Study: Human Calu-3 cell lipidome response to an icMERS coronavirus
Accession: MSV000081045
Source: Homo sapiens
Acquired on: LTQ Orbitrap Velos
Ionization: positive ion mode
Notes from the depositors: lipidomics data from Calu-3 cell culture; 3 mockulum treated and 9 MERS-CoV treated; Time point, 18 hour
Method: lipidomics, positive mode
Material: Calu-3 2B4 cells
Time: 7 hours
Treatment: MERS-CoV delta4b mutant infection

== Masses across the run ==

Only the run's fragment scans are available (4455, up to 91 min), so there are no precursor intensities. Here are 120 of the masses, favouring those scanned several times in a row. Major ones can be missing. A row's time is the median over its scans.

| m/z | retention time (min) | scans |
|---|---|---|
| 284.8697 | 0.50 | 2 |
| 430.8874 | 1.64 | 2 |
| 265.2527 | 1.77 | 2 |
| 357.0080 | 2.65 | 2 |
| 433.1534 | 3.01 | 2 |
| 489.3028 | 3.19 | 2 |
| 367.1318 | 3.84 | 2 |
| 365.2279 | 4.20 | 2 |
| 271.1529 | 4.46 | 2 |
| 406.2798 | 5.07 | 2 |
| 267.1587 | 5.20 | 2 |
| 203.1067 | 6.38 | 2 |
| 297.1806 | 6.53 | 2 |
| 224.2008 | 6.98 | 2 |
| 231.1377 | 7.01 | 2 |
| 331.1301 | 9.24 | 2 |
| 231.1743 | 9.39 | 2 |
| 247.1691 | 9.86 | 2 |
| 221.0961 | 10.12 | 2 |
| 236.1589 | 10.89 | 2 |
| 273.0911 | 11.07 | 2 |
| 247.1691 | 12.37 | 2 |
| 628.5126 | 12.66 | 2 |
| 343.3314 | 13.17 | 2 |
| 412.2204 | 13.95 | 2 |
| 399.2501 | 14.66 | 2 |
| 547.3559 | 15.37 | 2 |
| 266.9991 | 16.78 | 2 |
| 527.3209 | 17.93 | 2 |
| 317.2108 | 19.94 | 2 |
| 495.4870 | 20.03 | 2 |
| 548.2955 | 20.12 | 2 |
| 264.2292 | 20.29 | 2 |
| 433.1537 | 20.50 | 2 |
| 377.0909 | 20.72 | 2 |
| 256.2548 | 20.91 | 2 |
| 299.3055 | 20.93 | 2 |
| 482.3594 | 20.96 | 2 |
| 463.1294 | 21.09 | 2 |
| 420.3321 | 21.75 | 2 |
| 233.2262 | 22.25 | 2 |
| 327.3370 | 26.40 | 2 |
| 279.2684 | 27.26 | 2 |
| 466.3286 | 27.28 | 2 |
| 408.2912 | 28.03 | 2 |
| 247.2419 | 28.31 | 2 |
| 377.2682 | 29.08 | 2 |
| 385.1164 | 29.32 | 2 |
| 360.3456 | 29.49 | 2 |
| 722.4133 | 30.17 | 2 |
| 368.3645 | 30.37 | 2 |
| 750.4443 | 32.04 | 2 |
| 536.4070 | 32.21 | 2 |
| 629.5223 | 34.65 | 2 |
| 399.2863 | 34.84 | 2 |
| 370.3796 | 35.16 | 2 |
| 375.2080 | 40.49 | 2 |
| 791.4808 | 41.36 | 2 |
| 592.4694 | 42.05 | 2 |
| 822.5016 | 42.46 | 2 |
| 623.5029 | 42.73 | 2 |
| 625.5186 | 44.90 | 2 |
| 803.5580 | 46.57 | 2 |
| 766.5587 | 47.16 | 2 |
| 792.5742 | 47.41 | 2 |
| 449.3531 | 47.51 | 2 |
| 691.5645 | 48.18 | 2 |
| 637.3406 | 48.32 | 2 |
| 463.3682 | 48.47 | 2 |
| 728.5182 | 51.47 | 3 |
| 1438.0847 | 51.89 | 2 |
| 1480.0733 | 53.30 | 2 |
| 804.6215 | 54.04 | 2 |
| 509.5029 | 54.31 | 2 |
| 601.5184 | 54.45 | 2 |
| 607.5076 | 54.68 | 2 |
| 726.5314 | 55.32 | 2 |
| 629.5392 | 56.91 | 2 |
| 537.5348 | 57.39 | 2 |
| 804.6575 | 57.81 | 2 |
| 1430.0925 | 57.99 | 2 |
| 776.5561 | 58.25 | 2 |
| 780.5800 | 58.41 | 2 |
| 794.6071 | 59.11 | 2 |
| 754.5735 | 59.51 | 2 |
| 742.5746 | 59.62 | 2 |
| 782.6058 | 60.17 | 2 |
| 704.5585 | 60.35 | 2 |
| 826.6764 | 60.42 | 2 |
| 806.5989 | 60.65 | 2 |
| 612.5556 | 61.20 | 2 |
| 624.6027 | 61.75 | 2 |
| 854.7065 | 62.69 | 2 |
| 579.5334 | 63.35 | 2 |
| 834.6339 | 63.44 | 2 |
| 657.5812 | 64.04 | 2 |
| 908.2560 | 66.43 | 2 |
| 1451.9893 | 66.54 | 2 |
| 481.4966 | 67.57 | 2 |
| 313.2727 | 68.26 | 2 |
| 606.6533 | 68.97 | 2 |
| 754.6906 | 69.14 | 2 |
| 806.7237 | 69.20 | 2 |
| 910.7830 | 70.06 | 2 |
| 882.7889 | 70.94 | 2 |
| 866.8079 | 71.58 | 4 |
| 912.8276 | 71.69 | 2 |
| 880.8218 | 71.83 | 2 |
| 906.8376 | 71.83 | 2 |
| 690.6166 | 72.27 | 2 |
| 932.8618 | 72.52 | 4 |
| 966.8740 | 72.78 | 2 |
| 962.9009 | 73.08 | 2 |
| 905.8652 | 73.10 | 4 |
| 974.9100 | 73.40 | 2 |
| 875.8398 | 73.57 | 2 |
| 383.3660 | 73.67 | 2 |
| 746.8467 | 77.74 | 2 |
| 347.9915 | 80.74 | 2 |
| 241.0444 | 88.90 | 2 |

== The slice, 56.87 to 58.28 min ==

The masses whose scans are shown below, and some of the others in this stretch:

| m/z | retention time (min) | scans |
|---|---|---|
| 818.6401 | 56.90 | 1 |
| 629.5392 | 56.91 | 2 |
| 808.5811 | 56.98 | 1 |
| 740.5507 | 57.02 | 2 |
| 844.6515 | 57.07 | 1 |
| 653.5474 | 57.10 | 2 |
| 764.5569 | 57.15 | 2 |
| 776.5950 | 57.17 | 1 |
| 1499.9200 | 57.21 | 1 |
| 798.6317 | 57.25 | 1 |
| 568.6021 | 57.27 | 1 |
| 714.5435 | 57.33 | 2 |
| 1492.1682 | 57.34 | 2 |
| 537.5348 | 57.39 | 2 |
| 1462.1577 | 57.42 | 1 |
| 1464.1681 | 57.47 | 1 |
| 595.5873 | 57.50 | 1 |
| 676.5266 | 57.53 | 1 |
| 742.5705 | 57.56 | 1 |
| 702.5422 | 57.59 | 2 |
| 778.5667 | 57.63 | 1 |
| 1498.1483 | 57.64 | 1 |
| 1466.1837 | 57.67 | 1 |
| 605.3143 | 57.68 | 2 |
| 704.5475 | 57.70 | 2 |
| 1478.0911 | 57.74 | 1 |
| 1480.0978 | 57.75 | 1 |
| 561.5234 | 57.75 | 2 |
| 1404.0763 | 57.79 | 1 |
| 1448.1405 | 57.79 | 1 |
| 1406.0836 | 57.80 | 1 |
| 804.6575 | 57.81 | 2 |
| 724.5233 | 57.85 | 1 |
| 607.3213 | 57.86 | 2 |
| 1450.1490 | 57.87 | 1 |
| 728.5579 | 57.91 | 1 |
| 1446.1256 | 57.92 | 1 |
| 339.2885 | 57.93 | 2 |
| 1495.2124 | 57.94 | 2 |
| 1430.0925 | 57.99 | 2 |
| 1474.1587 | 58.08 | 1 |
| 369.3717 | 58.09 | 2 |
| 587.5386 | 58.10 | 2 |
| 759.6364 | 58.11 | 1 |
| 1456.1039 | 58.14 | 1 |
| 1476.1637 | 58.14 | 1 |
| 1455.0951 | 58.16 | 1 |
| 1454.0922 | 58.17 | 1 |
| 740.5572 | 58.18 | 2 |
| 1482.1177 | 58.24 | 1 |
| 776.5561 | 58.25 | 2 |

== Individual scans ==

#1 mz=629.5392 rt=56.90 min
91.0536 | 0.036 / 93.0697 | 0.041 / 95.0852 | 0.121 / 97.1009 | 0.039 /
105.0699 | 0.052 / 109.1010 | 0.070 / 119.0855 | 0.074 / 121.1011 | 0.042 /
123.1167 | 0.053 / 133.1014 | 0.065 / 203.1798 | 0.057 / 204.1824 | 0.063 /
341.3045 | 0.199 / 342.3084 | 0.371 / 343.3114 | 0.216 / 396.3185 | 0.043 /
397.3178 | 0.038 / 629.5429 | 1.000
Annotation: Best ion formula, uncertain: C41H71O4+. What was isolated is the M+2 isotope of that ion. Estimated probability 0.51.

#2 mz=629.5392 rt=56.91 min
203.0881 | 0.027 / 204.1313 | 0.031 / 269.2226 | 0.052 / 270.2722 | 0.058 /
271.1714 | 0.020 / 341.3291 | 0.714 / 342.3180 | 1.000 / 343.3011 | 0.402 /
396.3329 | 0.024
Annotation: Best ion formula, uncertain: C41H71O4+. What was isolated is the M+2 isotope of that ion.

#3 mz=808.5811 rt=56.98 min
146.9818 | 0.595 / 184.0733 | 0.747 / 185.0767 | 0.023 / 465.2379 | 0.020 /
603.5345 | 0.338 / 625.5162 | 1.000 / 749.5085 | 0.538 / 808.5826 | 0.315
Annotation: Best ion formula, uncertain: C44H84NNaO8P+. Estimated probability 0.77. Class: Glycerophospholipids.
Fragment ions: 808.5826 = C44H84NNaO8P+ precursor | 749.5085 = C41H75NaO8P+ loss of C3H9N | 146.9818 = C2H5NaO4P+

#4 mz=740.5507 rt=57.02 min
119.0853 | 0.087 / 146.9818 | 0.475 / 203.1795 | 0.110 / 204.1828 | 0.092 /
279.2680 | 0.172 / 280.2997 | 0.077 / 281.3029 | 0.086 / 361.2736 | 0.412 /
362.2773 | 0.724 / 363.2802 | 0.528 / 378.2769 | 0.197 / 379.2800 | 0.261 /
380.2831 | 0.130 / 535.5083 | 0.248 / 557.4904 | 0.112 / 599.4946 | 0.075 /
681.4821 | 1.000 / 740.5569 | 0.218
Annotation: Fragments with one fitting formula: 119.0853 C9H11+.

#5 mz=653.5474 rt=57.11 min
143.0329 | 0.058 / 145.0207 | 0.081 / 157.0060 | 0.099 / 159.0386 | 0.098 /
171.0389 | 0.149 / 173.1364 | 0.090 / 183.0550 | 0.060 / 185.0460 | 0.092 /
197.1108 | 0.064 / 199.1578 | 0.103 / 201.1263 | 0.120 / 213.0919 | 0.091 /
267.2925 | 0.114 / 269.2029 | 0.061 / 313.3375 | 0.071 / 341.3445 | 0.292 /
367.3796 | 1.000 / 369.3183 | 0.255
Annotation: Ion formula C43H73O4+; adduct and structure open. A better scan would help confirm this.

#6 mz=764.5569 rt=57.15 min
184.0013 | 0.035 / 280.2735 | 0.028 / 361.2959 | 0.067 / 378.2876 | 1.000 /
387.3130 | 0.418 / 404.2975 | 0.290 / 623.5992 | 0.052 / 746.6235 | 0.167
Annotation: Ion formula C44H79NO7P+; adduct and structure open. Estimated probability 0.98. Class: Glycerophospholipids. A better scan would help confirm this.
Fragment ions: 387.3130 = C25H41NO2+•

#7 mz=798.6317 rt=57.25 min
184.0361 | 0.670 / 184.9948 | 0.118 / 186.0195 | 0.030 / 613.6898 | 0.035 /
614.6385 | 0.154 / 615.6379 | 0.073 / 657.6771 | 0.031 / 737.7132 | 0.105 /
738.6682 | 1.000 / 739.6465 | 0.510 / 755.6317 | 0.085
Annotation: Best ion formula, uncertain: C46H89NO7P+. A better scan would help confirm this.

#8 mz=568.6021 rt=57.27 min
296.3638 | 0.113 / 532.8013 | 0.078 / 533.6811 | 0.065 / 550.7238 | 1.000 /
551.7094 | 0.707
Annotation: Best ion formula, uncertain: C37H78NO2+.

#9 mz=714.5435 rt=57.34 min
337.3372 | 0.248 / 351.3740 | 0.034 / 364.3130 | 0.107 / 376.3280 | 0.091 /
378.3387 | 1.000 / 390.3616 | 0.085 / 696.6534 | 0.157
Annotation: Best ion formula, uncertain: C40H77NO7P+. A better scan would help confirm this.

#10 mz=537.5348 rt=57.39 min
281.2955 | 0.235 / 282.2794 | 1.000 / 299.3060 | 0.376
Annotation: Likely N-[2-(hexadecanoylamino)ethyl]hexadecanamide, CCCCCCCCCCCCCCCC(=O)NCCNC(=O)CCCCCCCCCCCCCCC or a close isomer (C34H68N2O2, [M+H]+). Estimated probability 0.73. Class: Fatty Acyls.
Fragment ions: 299.3060 = C18H39N2O+ | 282.2794 = C18H36NO+ | 281.2955 = C18H37N2+

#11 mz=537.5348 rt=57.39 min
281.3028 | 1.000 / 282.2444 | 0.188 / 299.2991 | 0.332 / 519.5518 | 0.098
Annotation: Best ion formula, uncertain: C34H69N2O2+. A better scan would help confirm this. Much of the strong signal is not assigned to this ion.

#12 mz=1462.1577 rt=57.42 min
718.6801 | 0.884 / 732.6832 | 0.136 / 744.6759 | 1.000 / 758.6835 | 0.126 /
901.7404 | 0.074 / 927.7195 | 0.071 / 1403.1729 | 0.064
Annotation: Best ion formula, uncertain: C80H164N2NaO14P2+. Another ion of the same compound would help confirm this. Much of the strong signal is not assigned to this ion.

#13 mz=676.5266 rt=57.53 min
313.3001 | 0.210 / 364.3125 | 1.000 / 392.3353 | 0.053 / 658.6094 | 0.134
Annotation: Best ion formula, uncertain: C37H75NO7P+. Estimated probability 0.79.

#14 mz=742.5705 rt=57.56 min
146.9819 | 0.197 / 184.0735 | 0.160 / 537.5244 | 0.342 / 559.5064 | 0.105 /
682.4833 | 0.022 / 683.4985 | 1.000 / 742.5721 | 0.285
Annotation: Best ion formula, uncertain: C40H82NNaO7P+. Estimated probability 0.71. Class: Glycerophospholipids.
Fragment ions: 742.5721 = C40H82NNaO7P+ precursor | 683.4985 = C37H73NaO7P+ loss of C3H9N | 537.5244 = C35H69O3+ | 146.9819 = C2H5NaO4P+

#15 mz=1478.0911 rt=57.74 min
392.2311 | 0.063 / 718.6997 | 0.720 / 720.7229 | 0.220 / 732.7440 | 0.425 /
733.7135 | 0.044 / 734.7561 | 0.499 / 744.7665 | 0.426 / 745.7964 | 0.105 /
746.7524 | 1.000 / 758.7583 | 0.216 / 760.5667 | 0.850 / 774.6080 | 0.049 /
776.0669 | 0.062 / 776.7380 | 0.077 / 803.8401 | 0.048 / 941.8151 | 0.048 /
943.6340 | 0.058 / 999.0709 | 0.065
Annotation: Best ion formula, uncertain: C82H156N2NaO14P2+. Another ion of the same compound would help confirm this. Much of the strong signal is not assigned to this ion.

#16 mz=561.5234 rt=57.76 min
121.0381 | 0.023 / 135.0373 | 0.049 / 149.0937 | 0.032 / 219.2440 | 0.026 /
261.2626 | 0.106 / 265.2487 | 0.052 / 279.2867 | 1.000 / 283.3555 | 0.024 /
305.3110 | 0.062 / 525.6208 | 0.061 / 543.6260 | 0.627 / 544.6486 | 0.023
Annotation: Best ion formula, uncertain: C37H69O3+. A better scan would help confirm this. Much of the strong signal is not assigned to this ion.

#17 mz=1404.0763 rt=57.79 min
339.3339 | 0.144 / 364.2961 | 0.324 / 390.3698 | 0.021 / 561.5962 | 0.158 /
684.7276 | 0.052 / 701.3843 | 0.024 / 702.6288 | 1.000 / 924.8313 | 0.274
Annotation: Best ion formula, uncertain: C78H153N2O14P2+. Another ion of the same compound would help confirm this. Much of the strong signal is not assigned to this ion.

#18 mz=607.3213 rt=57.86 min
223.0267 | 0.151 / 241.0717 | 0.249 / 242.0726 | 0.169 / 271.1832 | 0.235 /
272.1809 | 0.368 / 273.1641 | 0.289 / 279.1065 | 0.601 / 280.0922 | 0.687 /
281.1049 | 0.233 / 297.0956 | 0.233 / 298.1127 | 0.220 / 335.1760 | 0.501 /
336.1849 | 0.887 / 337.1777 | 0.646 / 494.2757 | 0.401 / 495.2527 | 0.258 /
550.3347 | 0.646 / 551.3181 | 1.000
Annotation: Best ion formula, uncertain: C33H51O6P2+. What was isolated is the M+2 isotope of that ion.

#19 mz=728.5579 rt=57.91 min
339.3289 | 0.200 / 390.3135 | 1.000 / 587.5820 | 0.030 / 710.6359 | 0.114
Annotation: Tentatively the lipid PE 36:1 (C41H80NO8P, [M+H-H2O]+). A better scan would help confirm this. Estimated probability 0.70.
Fragment ions: 390.3135 = C21H45NO3P+

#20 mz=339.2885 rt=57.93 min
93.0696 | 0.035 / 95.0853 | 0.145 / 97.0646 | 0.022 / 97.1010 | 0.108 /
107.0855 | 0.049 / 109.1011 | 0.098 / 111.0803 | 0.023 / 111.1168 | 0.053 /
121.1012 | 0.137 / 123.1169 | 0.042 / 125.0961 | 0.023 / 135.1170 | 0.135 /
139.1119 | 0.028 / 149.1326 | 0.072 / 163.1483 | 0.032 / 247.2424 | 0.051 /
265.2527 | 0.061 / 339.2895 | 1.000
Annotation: Likely formula C21H40O4 ([M+H-H2O]+, ion C21H39O3+). Estimated probability 0.84.
Fragment ions: 339.2895 = C21H39O3+ precursor | 265.2527 = C18H33O+ loss of C3H6O2 | 247.2424 = C18H31+ loss of C3H8O3 | 163.1483 = C12H19+ | 149.1326 = C11H17+ | 139.1119 = C9H15O+ | 135.1170 = C10H15+ | 125.0961 = C8H13O+ | 123.1169 = C9H15+ | 121.1012 = C9H13+ | 111.1168 = C8H15+ | 111.0803 = C7H11O+ | 109.1011 = C8H13+ | 107.0855 = C8H11+ | 97.1010 = C7H13+ | 97.0646 = C6H9O+ | 95.0853 = C7H11+ | 93.0696 = C7H9+

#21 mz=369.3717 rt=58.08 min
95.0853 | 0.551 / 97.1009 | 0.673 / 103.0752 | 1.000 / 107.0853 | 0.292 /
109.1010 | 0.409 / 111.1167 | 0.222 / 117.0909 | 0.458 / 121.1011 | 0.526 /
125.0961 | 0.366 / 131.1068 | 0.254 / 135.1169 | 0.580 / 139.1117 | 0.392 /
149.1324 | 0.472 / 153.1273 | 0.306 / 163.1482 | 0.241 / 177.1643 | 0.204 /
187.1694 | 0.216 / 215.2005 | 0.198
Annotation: [M+H]+ of C24H48O2; a weak lead is Methyl tricosanoate, CCCCCCCCCCCCCCCCCCCCCCC(=O)OC or something close to it. Estimated probability 0.52. Class: Fatty Acyls.
Fragment ions: 215.2005 = C13H27O2+ | 187.1694 = C11H23O2+ | 177.1643 = C13H21+ | 163.1482 = C12H19+ | 153.1273 = C10H17O+ | 149.1324 = C11H17+ | 139.1117 = C9H15O+ | 135.1169 = C10H15+ | 131.1068 = C7H15O2+ | 125.0961 = C8H13O+ | 121.1011 = C9H13+ | 117.0909 = C6H13O2+ | 111.1167 = C8H15+ | 109.1010 = C8H13+ | 107.0853 = C8H11+ | 103.0752 = C5H11O2+ | 97.1009 = C7H13+ | 95.0853 = C7H11+
Structure candidates for C24H48O2 [M+H]+, most likely first: Methyl tricosanoate, CCCCCCCCCCCCCCCCCCCCCCC(=O)OC (0.40) | Ethyl docosanoate, CCCCCCCCCCCCCCCCCCCCCC(=O)OCC (0.05) | other (0.55)

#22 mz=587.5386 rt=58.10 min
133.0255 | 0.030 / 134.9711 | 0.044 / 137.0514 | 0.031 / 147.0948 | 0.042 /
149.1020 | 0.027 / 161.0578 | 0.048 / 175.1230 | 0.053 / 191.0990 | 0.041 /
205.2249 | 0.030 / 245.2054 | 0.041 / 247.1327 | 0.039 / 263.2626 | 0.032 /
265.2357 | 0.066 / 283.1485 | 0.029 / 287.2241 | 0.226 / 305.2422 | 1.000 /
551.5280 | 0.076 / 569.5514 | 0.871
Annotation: Best ion formula, uncertain: C39H71O3+. A better scan would help confirm this. Much of the strong signal is not assigned to this ion.

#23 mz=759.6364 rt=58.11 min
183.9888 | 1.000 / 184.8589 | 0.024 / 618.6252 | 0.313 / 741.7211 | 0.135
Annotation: Likely the lipid PE-Cer 41:1;O2 (C43H87N2O6P, [M+H]+). A better scan would help confirm this. Estimated probability 0.80.

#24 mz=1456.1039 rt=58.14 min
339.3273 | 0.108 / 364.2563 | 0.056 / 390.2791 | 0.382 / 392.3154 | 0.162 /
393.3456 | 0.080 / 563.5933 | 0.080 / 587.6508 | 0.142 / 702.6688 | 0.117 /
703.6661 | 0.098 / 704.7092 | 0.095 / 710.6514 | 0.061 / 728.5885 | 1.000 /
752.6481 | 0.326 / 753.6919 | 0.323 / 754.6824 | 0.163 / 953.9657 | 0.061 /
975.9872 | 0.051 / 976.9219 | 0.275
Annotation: Best ion formula, uncertain: C82H157N2O14P2+. Another ion of the same compound would help confirm this. Much of the strong signal is not assigned to this ion.

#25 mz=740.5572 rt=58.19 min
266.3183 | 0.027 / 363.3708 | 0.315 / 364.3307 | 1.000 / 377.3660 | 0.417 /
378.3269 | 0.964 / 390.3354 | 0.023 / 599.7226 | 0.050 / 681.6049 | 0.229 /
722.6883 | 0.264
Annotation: Ion formula C42H79NO7P+; adduct and structure open. A better scan would help confirm this.

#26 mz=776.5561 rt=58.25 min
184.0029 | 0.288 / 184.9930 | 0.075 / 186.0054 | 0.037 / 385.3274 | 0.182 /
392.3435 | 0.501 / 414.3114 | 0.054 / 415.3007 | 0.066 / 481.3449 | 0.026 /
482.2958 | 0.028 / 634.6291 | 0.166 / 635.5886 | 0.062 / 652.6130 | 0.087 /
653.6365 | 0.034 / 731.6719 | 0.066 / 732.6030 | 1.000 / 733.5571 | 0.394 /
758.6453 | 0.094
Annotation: Best ion formula, uncertain: C45H79NO7P+. A better scan would help confirm this. Much of the strong signal is not assigned to this ion.

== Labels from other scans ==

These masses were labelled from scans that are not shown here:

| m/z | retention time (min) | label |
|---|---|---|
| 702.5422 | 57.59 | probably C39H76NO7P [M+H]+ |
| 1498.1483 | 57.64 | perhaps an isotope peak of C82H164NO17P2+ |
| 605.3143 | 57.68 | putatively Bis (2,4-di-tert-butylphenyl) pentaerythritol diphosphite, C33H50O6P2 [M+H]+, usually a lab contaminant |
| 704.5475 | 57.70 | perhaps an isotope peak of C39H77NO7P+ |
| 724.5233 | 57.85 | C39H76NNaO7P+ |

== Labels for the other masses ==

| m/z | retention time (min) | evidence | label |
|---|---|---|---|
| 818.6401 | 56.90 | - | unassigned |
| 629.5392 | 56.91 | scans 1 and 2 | perhaps an isotope peak of C41H71O4+ |
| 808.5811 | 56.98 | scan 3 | tentatively C44H84NNaO8P+ |
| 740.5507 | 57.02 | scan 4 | unassigned |
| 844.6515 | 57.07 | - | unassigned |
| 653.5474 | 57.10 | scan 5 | probably C43H73O4+ |
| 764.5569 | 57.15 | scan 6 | probably C44H79NO7P+ |
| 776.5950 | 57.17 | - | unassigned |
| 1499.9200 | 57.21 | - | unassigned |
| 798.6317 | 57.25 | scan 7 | tentatively C46H89NO7P+ |
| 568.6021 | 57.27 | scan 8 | tentatively C37H78NO2+ |
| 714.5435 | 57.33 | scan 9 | tentatively C40H77NO7P+ |
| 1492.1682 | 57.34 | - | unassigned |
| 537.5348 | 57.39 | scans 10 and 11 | likely N-[2-(hexadecanoylamino)ethyl]hexadecanamide or an isomer, C34H68N2O2 [M+H]+, usually a lab contaminant |
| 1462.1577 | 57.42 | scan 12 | tentatively C80H164N2NaO14P2+ (the spectrum may be mixed) |
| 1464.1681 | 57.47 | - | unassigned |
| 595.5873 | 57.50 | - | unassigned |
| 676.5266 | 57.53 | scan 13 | tentatively C37H75NO7P+ |
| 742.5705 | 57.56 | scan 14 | tentatively C40H82NNaO7P+ |
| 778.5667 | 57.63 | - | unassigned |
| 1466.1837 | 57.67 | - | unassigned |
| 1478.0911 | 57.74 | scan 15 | tentatively C82H156N2NaO14P2+ (the spectrum may be mixed) |
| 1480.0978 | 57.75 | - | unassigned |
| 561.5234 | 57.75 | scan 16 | tentatively C37H69O3+ (the spectrum may be mixed) |
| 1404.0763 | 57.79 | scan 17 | tentatively C78H153N2O14P2+ (the spectrum may be mixed) |
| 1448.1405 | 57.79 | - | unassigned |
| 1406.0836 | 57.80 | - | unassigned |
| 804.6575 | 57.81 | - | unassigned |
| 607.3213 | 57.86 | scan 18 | perhaps an isotope peak of C33H51O6P2+ |
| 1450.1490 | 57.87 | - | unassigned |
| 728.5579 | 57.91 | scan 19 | tentatively PE 36:1, C41H80NO8P [M+H-H2O]+ |
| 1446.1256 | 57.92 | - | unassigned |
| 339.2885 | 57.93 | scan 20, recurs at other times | probably C21H40O4 [M+H-H2O]+ (perhaps background, or a peak's tail) |
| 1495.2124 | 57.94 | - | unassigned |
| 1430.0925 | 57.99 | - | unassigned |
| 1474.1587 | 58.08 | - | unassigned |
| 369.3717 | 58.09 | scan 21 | tentatively Methyl tricosanoate or an isomer, C24H48O2 [M+H]+ |
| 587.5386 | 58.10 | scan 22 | tentatively C39H71O3+ (the spectrum may be mixed) |
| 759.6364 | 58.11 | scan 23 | likely PE-Cer 41:1;O2, C43H87N2O6P [M+H]+ |
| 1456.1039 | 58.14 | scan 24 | tentatively C82H157N2O14P2+ (the spectrum may be mixed) |
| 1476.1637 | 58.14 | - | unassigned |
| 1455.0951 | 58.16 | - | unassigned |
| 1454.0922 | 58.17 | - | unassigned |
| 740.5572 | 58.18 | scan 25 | probably C42H79NO7P+ |
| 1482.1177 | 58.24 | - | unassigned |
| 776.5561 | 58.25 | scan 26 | tentatively C45H79NO7P+ (the spectrum may be mixed) |